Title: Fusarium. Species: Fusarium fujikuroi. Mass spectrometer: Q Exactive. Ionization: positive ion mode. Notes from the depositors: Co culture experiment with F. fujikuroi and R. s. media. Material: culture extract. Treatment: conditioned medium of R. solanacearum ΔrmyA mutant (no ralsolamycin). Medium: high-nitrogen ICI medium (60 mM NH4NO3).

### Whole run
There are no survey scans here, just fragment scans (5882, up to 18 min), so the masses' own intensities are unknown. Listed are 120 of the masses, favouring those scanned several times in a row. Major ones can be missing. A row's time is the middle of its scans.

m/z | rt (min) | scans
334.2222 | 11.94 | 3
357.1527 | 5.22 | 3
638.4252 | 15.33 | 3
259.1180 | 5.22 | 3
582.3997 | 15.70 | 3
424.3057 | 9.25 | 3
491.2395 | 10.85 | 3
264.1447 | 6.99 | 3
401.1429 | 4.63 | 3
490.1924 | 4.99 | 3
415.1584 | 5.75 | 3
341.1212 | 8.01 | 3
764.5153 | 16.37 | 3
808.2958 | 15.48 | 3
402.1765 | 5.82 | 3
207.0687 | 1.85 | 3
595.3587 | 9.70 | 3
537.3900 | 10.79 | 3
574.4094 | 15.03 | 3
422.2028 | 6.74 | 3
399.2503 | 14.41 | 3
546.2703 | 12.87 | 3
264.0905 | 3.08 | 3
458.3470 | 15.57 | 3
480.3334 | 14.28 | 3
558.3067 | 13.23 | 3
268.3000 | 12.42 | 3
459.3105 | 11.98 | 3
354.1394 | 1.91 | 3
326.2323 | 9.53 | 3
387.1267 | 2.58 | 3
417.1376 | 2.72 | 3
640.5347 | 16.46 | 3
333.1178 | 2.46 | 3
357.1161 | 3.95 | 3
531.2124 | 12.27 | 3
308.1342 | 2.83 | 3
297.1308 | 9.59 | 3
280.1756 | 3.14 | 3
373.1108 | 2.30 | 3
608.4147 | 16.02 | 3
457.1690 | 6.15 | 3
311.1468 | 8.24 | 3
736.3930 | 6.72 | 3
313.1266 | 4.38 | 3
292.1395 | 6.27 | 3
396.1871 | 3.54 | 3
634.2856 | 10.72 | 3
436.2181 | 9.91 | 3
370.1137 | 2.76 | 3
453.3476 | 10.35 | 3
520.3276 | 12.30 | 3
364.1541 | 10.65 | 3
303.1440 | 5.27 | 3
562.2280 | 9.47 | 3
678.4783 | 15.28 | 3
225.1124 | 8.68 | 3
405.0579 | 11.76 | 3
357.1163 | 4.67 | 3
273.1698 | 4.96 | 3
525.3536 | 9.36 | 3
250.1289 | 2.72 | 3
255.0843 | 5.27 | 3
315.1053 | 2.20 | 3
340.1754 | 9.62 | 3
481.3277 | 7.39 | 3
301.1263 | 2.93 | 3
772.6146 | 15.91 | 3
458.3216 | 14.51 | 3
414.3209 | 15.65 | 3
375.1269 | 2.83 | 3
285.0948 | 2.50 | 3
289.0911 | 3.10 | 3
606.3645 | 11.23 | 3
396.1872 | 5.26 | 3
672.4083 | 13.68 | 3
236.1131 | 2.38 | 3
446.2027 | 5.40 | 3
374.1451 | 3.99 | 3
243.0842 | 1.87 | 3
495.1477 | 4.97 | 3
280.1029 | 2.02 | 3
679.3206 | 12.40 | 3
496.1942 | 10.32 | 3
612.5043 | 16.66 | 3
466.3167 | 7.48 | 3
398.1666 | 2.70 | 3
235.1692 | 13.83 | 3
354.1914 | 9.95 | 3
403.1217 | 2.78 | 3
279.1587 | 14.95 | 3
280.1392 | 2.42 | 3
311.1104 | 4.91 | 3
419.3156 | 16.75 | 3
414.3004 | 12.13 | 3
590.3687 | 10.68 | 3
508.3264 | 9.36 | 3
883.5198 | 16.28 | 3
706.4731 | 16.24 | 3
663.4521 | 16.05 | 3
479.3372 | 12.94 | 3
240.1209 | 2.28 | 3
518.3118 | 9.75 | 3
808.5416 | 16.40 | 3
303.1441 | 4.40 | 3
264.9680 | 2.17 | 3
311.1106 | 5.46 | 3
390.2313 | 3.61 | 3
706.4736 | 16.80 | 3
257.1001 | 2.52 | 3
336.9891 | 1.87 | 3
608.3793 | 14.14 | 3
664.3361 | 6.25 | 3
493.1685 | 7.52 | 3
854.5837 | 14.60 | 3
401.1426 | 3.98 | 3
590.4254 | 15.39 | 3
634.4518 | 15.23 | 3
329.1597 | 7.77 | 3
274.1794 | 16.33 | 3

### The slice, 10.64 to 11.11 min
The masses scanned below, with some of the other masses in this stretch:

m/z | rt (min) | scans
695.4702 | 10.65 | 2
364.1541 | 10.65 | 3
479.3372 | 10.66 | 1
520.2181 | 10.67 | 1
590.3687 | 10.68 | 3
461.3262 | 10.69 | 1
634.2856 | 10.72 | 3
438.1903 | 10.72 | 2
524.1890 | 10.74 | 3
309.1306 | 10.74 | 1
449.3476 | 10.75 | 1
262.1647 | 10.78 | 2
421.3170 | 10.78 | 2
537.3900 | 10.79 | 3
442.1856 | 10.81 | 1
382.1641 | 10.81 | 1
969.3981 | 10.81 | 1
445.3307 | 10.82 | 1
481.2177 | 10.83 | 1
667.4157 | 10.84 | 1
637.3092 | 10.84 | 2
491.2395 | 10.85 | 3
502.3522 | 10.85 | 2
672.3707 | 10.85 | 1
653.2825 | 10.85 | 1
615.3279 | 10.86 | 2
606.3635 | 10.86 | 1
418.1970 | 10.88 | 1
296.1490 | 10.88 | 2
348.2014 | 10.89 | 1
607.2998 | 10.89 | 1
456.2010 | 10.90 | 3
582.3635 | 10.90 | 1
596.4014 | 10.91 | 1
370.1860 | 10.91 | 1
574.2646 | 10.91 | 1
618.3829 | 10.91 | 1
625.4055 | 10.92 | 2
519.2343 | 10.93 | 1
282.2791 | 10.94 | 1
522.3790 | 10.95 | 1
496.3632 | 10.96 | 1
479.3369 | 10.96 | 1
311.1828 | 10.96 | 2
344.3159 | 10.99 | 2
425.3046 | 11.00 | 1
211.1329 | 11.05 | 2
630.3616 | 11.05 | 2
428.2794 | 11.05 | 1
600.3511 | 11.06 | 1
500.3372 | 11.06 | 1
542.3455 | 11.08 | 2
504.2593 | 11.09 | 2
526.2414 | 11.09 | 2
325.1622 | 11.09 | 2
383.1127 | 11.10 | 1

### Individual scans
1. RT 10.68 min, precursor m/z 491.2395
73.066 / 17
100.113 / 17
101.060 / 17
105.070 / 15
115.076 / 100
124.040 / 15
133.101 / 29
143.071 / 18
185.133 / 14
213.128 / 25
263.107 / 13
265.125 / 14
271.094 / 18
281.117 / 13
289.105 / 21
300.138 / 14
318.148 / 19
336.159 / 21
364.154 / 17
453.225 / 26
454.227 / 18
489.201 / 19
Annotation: C25H35N2O8+; most likely C25H31NO8 as [M+NH4]+. No structure assigned. This scan alone may not settle the call.
Peaks:
  73.066 C4H9O+
  100.113 C6H14N+
  101.060 C5H9O2+
  105.070 C8H9+
  115.076 C6H11O2+
  124.040 C6H6NO2+
  133.101 C10H13+
  185.133 C14H17+
  213.128 C15H17O+
  263.107 C18H15O2+
  265.125 C18H17O2+
  271.094 C11H15N2O6+
  281.117 C18H17O3+
  289.105 C11H17N2O7+
  300.138 C18H20O4+•
  318.148 C18H22O5+•
  336.159 C18H24O6+•
  453.225 C22H33N2O8+ loss of C3H2
Candidates for C25H31NO8 [M+NH4]+, with the chance of each:
  CC=C(C=C(C)C=C(C)C=CC=C(C)C(=O)C12OC1C(O)(CCOC(C)=O)NC2=O)C(=O)OC (in silico) (0.10)
  something else (0.90)

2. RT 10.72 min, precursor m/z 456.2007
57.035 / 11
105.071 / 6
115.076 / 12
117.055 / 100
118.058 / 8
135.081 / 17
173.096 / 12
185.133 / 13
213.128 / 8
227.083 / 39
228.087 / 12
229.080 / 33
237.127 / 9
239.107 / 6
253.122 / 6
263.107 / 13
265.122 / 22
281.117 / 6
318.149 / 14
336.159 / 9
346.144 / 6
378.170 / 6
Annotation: C25H30NO7+; most likely C25H29NO7 as [M+H]+. No structure assigned. This scan alone may not settle the call.
Peaks:
  57.035 C3H5O+
  105.071 C8H9+
  115.076 C6H11O2+
  117.055 C5H9O3+
  135.081 C9H11O+
  173.096 C12H13O+
  185.133 C14H17+
  213.128 C15H17O+
  237.127 C17H17O+
  239.107 C16H15O2+
  253.122 C17H17O2+
  263.107 C18H15O2+ loss of C7H15NO5
  265.122 C18H17O2+ loss of C7H13NO5
  281.117 C18H17O3+ loss of C7H13NO4
  318.149 C21H20NO2+ loss of C4H10O5
  336.159 C21H22NO3+ loss of C4H8O4
  346.144 C22H20NO3+
  378.170 C23H24NO4+ loss of C2H6O3

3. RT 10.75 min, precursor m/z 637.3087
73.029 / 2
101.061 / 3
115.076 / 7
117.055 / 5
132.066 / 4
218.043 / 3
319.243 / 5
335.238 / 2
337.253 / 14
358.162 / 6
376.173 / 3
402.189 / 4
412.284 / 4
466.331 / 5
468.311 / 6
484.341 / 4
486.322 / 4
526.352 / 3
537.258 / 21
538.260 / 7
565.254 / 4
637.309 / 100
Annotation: C33H46N2NaO9+; most likely C33H46N2O9 as [M+Na]+. No structure assigned. This scan alone may not settle the call.
Peaks:
  73.029 C3H5O2+
  101.061 C5H9O2+
  115.076 C6H11O2+
  117.055 C5H9O3+
  132.066 C5H10NO3+
  218.043 C9H9NNaO4+
  358.162 C18H25NNaO5+
  376.173 C18H27NNaO6+
  402.189 C20H29NNaO6+
  484.341 C30H46NO4+ loss of C3NNaO5
  537.258 C28H38N2NaO7+ loss of C5H8O2
  637.309 C33H46N2NaO9+ precursor

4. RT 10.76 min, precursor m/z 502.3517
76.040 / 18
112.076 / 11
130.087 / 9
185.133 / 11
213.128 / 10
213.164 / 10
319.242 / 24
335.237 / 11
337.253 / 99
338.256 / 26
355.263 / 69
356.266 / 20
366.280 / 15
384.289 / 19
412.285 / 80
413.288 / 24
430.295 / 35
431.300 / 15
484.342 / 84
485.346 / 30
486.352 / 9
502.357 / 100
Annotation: Best ion formula, uncertain: C30H48NO5+.
Peaks:
  76.040 C2H6NO2+
  112.076 C6H10NO+
  130.087 C6H12NO2+
  185.133 C14H17+
  213.128 C15H17O+
  213.164 C16H21+
  337.253 C24H33O+ loss of C6H15NO4
  355.263 C24H35O2+ loss of C6H13NO3
  366.280 C25H36NO+ loss of C5H12O4
  412.285 C26H38NO3+ loss of C4H10O2
  430.295 C26H40NO4+ loss of C4H8O
  484.342 C30H46NO4+ loss of H2O
  502.357 C30H48NO5+ precursor

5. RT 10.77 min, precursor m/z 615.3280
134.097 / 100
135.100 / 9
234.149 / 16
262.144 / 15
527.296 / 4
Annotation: Comes out with scan 3, and the two masses fit one molecule, C33H46N2O9, as [M+Na]+ there and [M+H]+ here. The ion is then C33H47N2O9+.
Peaks:
  134.097 C9H12N+
  234.149 C14H20NO2+
  262.144 C15H20NO3+

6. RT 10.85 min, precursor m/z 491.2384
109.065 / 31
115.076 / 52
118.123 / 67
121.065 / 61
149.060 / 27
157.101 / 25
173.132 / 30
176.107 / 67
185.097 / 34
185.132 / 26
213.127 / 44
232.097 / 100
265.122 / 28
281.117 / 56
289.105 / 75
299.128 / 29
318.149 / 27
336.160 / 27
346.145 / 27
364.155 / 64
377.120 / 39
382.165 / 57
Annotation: Best ion formula, uncertain: C25H35N2O8+.
Peaks:
  109.065 C7H9O+
  115.076 C6H11O2+
  118.123 C6H16NO+
  121.065 C8H9O+
  149.060 C9H9O2+
  157.101 C12H13+
  173.132 C13H17+
  176.107 C11H14NO+
  185.097 C13H13O+
  185.132 C14H17+
  213.127 C15H17O+
  232.097 C13H14NO3+
  265.122 C18H17O2+
  281.117 C18H17O3+
  289.105 C11H17N2O7+
  299.128 C18H19O4+ loss of C7H16N2O4
  318.149 C18H22O5+•
  336.160 C18H24O6+•
  346.145 C22H20NO3+
  364.155 C22H22NO4+
  382.165 C22H24NO5+

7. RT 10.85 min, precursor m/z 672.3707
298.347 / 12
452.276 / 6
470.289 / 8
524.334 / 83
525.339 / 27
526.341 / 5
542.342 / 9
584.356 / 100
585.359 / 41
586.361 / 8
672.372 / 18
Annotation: C35H55NNaO10+; most likely C35H55NO10 as [M+Na]+. No structure assigned. Likely class: Steroids and steroid derivatives. This ion alone may not settle the call.
Peaks:
  298.347 C20H44N+
  470.289 C26H41NNaO5+
  584.356 C32H51NNaO7+ loss of C3H4O3
  672.372 C35H55NNaO10+ precursor

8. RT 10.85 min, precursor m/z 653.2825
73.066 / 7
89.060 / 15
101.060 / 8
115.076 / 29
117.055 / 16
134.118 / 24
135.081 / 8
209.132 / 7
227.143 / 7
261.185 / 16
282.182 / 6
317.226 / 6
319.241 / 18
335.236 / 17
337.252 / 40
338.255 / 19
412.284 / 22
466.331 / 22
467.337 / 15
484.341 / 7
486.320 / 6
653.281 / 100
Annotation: Comes out with scan 3, and the two masses fit one molecule, C33H46N2O9, as [M+Na]+ there and [M+K]+ here. From this scan alone: Fragments with one fitting formula: 134.118 C6H16NO2+, 117.055 C5H9O3+, 101.060 C5H9O2+, 89.060 C4H9O2+, 73.066 C4H9O+. No formula scored well. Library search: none.

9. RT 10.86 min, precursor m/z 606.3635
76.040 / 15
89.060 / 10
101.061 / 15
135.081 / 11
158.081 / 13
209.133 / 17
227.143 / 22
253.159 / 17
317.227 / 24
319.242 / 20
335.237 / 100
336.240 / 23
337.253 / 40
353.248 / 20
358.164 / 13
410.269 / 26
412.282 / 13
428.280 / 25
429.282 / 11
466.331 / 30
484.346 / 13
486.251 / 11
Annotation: C33H52NO9+; most likely C33H51NO9 as [M+H]+. No structure assigned. Likely class: Steroids and steroid derivatives.
Peaks:
  76.040 C2H6NO2+
  101.061 C5H9O2+
  135.081 C9H11O+
  158.081 C7H12NO3+
  209.133 C16H17+
  227.143 C16H19O+
  253.159 C18H21O+
  317.227 C24H29+
  319.242 C24H31+
  335.237 C24H31O+
  337.253 C24H33O+
  353.248 C24H33O2+
  410.269 C26H36NO3+ loss of C7H16O6
  412.282 C23H40O6+•
  428.280 C26H38NO4+ loss of C7H14O5
  484.346 C30H46NO4+ loss of C3H6O5

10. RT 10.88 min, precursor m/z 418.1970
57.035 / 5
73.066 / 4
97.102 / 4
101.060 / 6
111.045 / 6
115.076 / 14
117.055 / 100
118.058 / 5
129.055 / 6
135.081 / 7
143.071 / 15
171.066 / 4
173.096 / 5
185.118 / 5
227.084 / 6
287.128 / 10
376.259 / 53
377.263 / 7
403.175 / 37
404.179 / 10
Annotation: Best ion formula, uncertain: C21H28N3O6+.
Peaks:
  57.035 C3H5O+
  97.102 C7H13+
  101.060 C5H9O2+
  111.045 C6H7O2+
  115.076 C6H11O2+
  117.055 C5H9O3+
  129.055 C6H9O3+
  135.081 C9H11O+
  171.066 C8H11O4+
  173.096 C12H13O+
  185.118 C10H17O3+
  227.084 C13H11N2O2+ loss of C8H17NO4
  287.128 C17H19O4+ loss of C4H9N3O2
  403.175 C20H25N3O6+•

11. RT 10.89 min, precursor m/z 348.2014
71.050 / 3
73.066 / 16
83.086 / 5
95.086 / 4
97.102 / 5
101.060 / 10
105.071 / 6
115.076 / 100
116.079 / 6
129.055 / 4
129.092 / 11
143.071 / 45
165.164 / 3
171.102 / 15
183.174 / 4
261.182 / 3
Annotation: C16H30NO7+; most likely C16H26O7 as [M+NH4]+. No structure assigned.
Peaks:
  73.066 C4H9O+
  83.086 C6H11+
  97.102 C7H13+
  101.060 C5H9O2+
  105.071 C8H9+
  115.076 C6H11O2+
  129.092 C7H13O2+
  171.102 C9H15O3+ loss of C7H15NO4
  183.174 C12H23O+ loss of C4H7NO6

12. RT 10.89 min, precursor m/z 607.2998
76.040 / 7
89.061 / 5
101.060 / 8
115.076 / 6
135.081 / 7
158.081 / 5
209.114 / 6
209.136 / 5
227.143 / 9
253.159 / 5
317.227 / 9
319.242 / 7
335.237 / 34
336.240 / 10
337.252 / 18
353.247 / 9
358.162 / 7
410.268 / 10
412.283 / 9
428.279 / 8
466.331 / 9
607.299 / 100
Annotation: Fragments with one fitting formula: 101.060 C5H9O2+, 89.061 C4H9O2+, 76.040 C2H6NO2+. No formula scored well. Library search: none.

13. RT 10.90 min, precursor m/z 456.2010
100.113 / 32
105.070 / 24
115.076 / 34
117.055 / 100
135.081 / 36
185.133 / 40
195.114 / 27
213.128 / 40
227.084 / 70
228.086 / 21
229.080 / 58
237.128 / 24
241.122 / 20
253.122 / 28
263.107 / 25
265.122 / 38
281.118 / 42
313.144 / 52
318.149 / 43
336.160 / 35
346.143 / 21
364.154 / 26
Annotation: C25H30NO7+; most likely C25H29NO7 as [M+H]+. No structure assigned. This scan alone may not settle the call.
Peaks:
  100.113 C6H14N+
  105.070 C8H9+
  115.076 C6H11O2+
  117.055 C5H9O3+
  135.081 C9H11O+
  185.133 C14H17+
  213.128 C15H17O+
  237.128 C17H17O+
  241.122 C16H17O2+
  253.122 C17H17O2+
  263.107 C18H15O2+ loss of C7H15NO5
  265.122 C18H17O2+ loss of C7H13NO5
  281.118 C18H17O3+ loss of C7H13NO4
  313.144 C19H21O4+ loss of C6H9NO3
  318.149 C21H20NO2+ loss of C4H10O5
  336.160 C21H22NO3+ loss of C4H8O4
  346.143 C22H20NO3+
  364.154 C22H22NO4+ loss of C3H8O3

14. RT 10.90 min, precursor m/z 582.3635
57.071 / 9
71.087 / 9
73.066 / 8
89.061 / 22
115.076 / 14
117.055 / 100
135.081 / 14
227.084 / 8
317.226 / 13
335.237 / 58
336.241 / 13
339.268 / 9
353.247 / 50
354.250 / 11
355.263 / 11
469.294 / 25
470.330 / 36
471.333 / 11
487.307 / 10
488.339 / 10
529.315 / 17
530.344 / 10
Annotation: Best ion formula, uncertain: C31H52NO9+.
Peaks:
  57.071 C4H9+
  71.087 C5H11+
  73.066 C4H9O+
  115.076 C6H11O2+
  117.055 C5H9O3+
  135.081 C9H11O+
  317.226 C24H29+
  339.268 C24H35O+
  355.263 C24H35O2+
  469.294 C29H41O5+
  470.330 C29H44NO4+
  487.307 C29H43O6+
  488.339 C29H46NO5+ loss of C2H6O4
  529.315 C31H45O7+ loss of 2 H2O + NH3

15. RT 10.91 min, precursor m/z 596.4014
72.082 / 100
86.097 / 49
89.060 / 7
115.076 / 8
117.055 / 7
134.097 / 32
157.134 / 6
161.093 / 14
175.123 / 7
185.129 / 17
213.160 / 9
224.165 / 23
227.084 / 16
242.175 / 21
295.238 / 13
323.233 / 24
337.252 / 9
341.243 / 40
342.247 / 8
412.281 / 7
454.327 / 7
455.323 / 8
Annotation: C30H54N5O7+; most likely C30H53N5O7 as [M+H]+. No structure assigned. This scan alone may not settle the call.
Peaks:
  72.082 C4H10N+
  86.097 C5H12N+
  115.076 C6H11O2+
  117.055 C5H9O3+
  134.097 C9H12N+
  157.134 C8H17N2O+
  161.093 C6H13N2O3+
  175.123 C11H15N2+
  185.129 C9H17N2O2+
  213.160 C11H21N2O2+
  224.165 C13H22NO2+
  227.084 C13H11N2O2+
  242.175 C13H24NO3+
  295.238 C17H31N2O2+
  323.233 C18H31N2O3+
  337.252 C19H33N2O3+
  412.281 C21H38N3O5+ loss of C9H16N2O2
  455.323 C23H43N4O5+ loss of C7H11NO2

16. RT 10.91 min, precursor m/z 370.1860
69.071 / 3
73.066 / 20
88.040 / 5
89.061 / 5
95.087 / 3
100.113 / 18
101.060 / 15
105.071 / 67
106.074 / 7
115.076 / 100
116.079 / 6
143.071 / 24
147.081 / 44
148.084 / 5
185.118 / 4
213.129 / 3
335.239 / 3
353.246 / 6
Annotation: Best ion formula, uncertain: C16H29NNaO7+. This ion alone may not settle the call.
Peaks:
  73.066 C4H9O+
  88.040 C3H6NO2+
  89.061 C4H9O2+
  100.113 C6H14N+
  101.060 C5H9O2+
  105.071 C8H9+
  115.076 C6H11O2+
  147.081 C10H11O+
  185.118 C10H17O3+ loss of C6H12NNaO4

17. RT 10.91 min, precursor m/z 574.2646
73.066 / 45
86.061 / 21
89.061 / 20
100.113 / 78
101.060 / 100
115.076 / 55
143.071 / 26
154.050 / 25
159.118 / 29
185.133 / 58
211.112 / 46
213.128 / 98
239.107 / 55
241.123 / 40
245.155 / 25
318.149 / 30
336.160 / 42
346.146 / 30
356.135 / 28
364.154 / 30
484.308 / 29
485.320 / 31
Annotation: C30H40NO10+; most likely C30H39NO10 as [M+H]+. No structure assigned. This scan alone may not settle the call.
Peaks:
  73.066 C4H9O+
  86.061 C4H8NO+
  89.061 C4H9O2+
  100.113 C6H14N+
  101.060 C5H9O2+
  115.076 C6H11O2+
  154.050 C7H8NO3+
  159.118 C12H15+
  185.133 C14H17+
  211.112 C15H15O+
  213.128 C15H17O+
  239.107 C16H15O2+
  241.123 C16H17O2+
  245.155 C16H21O2+
  318.149 C21H20NO2+
  336.160 C21H22NO3+
  356.135 C16H22NO8+
  364.154 C22H22NO4+

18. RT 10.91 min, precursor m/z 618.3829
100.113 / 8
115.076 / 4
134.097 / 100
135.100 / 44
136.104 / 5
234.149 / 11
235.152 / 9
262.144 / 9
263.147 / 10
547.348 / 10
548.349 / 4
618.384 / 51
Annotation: Elutes with scan 15, and together they fit one molecule, C30H53N5O7, as [M+H]+ there and [M+Na]+ here. Without that clue: Fragments with one fitting formula: 134.097 C9H12N+, 100.113 C6H14N+. No formula scored well. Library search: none.

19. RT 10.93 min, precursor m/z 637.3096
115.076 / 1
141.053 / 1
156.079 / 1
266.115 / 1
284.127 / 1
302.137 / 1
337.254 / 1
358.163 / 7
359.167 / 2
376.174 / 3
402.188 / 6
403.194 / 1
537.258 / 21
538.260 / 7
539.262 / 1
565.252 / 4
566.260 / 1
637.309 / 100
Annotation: C33H46N2NaO9+; most likely C33H46N2O9 as [M+Na]+. No structure assigned.
Peaks:
  156.079 C9H11NNa+
  266.115 C15H17NNaO2+
  284.127 C15H19NNaO3+
  302.137 C15H21NNaO4+
  358.163 C18H25NNaO5+
  376.174 C18H27NNaO6+
  537.258 C28H38N2NaO7+ loss of C5H8O2
  565.252 C29H38N2NaO8+ loss of C4H8O
  637.309 C33H46N2NaO9+ precursor

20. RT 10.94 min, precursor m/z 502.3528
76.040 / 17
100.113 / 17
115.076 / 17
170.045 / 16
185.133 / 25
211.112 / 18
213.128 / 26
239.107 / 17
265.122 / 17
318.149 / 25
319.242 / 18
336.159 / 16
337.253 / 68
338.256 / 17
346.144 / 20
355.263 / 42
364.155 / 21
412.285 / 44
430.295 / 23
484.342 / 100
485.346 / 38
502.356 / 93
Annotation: Best ion formula, uncertain: C30H48NO5+.
Peaks:
  76.040 C2H6NO2+
  100.113 C6H14N+
  115.076 C6H11O2+
  170.045 C7H8NO4+
  185.133 C14H17+
  211.112 C15H15O+
  213.128 C15H17O+
  239.107 C16H15O2+
  265.122 C18H17O2+
  318.149 C18H22O5+•
  337.253 C24H33O+ loss of C6H15NO4
  355.263 C24H35O2+ loss of C6H13NO3
  412.285 C26H38NO3+ loss of C4H10O2
  430.295 C26H40NO4+ loss of C4H8O
  484.342 C30H46NO4+ loss of H2O
  502.356 C30H48NO5+ precursor

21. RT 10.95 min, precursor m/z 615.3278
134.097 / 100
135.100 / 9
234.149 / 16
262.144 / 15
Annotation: Elutes with scan 3, and the two masses fit one molecule, C33H46N2O9, as [M+Na]+ there and [M+H]+ here. The ion is then C33H47N2O9+.
Peaks:
  134.097 C9H12N+
  234.149 C14H20NO2+
  262.144 C15H20NO3+

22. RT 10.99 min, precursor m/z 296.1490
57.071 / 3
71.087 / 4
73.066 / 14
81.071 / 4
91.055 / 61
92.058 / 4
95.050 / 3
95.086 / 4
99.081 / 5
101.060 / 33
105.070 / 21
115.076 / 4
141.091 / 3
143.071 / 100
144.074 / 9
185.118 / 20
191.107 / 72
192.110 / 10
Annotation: C15H22NO5+; most likely C15H18O5 as [M+NH4]+. No structure assigned.
Peaks:
  71.087 C5H11+
  73.066 C4H9O+
  91.055 C7H7+
  99.081 C6H11O+ loss of C9H11NO4
  101.060 C5H9O2+ loss of C10H13NO3
  105.070 C8H9+ loss of C7H13NO5
  115.076 C6H11O2+ loss of C9H11NO3
  185.118 C10H17O3+ loss of C5H5NO2
  191.107 C12H15O2+ loss of C3H7NO3

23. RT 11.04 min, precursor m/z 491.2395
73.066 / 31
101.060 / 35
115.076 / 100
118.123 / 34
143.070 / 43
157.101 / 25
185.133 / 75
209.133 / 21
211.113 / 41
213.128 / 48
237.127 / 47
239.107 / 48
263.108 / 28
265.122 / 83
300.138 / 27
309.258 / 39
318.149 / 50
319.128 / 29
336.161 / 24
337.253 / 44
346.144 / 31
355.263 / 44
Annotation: C25H35N2O8+; most likely C25H31NO8 as [M+NH4]+. No structure assigned.
Peaks:
  73.066 C4H9O+
  101.060 C5H9O2+
  115.076 C6H11O2+
  118.123 C6H16NO+
  157.101 C12H13+
  185.133 C14H17+
  209.133 C16H17+
  211.113 C15H15O+
  213.128 C15H17O+
  237.127 C17H17O+
  239.107 C16H15O2+
  263.108 C18H15O2+
  265.122 C18H17O2+
  300.138 C18H20O4+•
  309.258 C23H33+ loss of C2H2N2O8
  318.149 C18H22O5+•
  319.128 C13H21NO8+•
  337.253 C24H33O+ loss of CH2N2O7
  346.144 C22H20NO3+
Candidates for C25H31NO8 [M+NH4]+, with the chance of each:
  CC=C(C=C(C)C=C(C)C=CC=C(C)C(=O)C12OC1C(O)(CCOC(C)=O)NC2=O)C(=O)OC (in silico) (0.12)
  something else (0.88)

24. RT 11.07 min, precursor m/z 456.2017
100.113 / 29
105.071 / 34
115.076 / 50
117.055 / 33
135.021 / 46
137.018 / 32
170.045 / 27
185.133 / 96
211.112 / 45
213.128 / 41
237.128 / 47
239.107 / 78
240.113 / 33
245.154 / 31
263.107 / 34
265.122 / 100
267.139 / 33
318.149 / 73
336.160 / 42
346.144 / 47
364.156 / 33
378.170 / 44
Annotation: C25H30NO7+; most likely C25H29NO7 as [M+H]+. No structure assigned.
Peaks:
  100.113 C6H14N+
  105.071 C8H9+
  115.076 C6H11O2+
  117.055 C5H9O3+
  170.045 C7H8NO4+
  185.133 C14H17+
  211.112 C15H15O+
  213.128 C15H17O+
  237.128 C17H17O+
  239.107 C16H15O2+
  245.154 C16H21O2+
  263.107 C18H15O2+ loss of C7H15NO5
  265.122 C18H17O2+ loss of C7H13NO5
  267.139 C18H19O2+ loss of C7H11NO5
  318.149 C21H20NO2+ loss of C4H10O5
  336.160 C21H22NO3+ loss of C4H8O4
  346.144 C22H20NO3+
  364.156 C22H22NO4+ loss of C3H8O3
  378.170 C23H24NO4+ loss of C2H6O3

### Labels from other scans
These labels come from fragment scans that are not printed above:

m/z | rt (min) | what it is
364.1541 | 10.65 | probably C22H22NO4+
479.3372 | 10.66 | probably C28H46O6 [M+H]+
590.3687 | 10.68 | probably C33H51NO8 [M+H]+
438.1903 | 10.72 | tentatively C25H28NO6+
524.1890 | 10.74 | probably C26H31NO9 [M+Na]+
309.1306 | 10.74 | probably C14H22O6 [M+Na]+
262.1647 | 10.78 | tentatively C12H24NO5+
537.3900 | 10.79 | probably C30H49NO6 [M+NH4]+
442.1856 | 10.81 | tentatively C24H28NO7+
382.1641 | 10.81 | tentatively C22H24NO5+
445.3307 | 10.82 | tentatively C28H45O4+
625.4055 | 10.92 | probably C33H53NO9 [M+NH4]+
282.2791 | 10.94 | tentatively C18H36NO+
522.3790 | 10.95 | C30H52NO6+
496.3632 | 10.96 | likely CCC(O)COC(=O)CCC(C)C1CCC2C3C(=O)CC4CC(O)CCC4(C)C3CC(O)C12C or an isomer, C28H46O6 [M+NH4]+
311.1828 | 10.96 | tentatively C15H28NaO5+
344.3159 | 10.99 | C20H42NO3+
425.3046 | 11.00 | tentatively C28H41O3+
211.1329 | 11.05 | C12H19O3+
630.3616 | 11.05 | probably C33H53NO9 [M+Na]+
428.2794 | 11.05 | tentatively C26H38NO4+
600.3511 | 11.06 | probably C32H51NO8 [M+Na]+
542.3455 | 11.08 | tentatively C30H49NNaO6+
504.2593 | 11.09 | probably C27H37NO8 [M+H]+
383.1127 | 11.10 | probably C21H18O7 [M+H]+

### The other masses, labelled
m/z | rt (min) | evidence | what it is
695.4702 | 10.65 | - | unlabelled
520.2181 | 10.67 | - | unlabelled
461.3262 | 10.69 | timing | probably [M+H-H2O]+ of the molecule that gives 479.3372 (C28H46O6)
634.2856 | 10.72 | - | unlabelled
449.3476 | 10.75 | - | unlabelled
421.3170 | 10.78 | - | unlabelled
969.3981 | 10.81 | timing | probably [2M+Na]+ of the molecule that gives 491.2395 (C25H31NO8)
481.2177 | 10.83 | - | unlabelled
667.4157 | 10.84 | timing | probably [M+NH4]+ of the molecule that gives 672.3707 (C35H55NO10)
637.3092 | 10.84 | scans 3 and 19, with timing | probably [M+Na]+ of the molecule that gives 615.3279 (C33H46N2O9)
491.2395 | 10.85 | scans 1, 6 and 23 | probably C25H31NO8 [M+NH4]+
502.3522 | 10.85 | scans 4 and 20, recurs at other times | tentatively C30H48NO5+ (perhaps background, or a peak's tail)
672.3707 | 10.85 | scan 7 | probably C35H55NO10 [M+Na]+
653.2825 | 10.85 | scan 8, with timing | probably [M+K]+ of the molecule that gives 615.3279 (C33H46N2O9)
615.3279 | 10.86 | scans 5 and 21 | probably C33H46N2O9 [M+H]+
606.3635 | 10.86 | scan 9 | probably C33H51NO9 [M+H]+
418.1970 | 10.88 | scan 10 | tentatively C21H28N3O6+
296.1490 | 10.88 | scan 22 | probably C15H18O5 [M+NH4]+
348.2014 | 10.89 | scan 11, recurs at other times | probably C16H26O7 [M+NH4]+ (perhaps background, or a peak's tail)
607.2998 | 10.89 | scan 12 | unlabelled
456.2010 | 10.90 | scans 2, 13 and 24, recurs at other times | probably C25H29NO7 [M+H]+ (perhaps background, or a peak's tail)
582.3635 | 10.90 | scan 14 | tentatively C31H52NO9+
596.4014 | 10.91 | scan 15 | probably C30H53N5O7 [M+H]+
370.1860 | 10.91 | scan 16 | tentatively C16H29NNaO7+
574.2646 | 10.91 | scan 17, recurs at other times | probably C30H39NO10 [M+H]+ (perhaps background, or a peak's tail)
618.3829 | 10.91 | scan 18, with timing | probably [M+Na]+ of the molecule that gives 596.4014 (C30H53N5O7)
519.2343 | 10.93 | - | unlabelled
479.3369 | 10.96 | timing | probably [M+H]+ of the molecule that gives 496.3632 (C28H46O6)
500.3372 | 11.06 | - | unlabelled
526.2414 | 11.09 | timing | probably [M+Na]+ of the molecule that gives 504.2593 (C27H37NO8)
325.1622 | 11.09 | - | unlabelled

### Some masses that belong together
- At 10.66 min, 2 masses probably come from one molecule, C28H46O6: 479.3372 [M+H]+ and 461.3262 [M+H-H2O]+.
- At 10.85 min, 2 masses probably come from one molecule, C25H31NO8: 491.2395 [M+NH4]+ and 969.3981 [2M+Na]+.
- At 10.85 min, 2 masses probably come from one molecule, C35H55NO10: 672.3707 [M+Na]+ and 667.4157 [M+NH4]+.
- At 10.86 min, 3 masses probably come from one molecule, C33H46N2O9: 615.3279 [M+H]+, 637.3092 [M+Na]+ and 653.2825 [M+K]+.
- At 10.91 min, 2 masses probably come from one molecule, C30H53N5O7: 596.4014 [M+H]+ and 618.3829 [M+Na]+.
- At 10.96 min, 2 masses probably come from one molecule, likely CCC(O)COC(=O)CCC(C)C1CCC2C3C(=O)CC4CC(O)CCC4(C)C3CC(O)C12C or an isomer (C28H46O6): 496.3632 [M+NH4]+ and 479.3369 [M+H]+.
- At 11.09 min, 2 masses probably come from one molecule, C27H37NO8: 504.2593 [M+H]+ and 526.2414 [M+Na]+.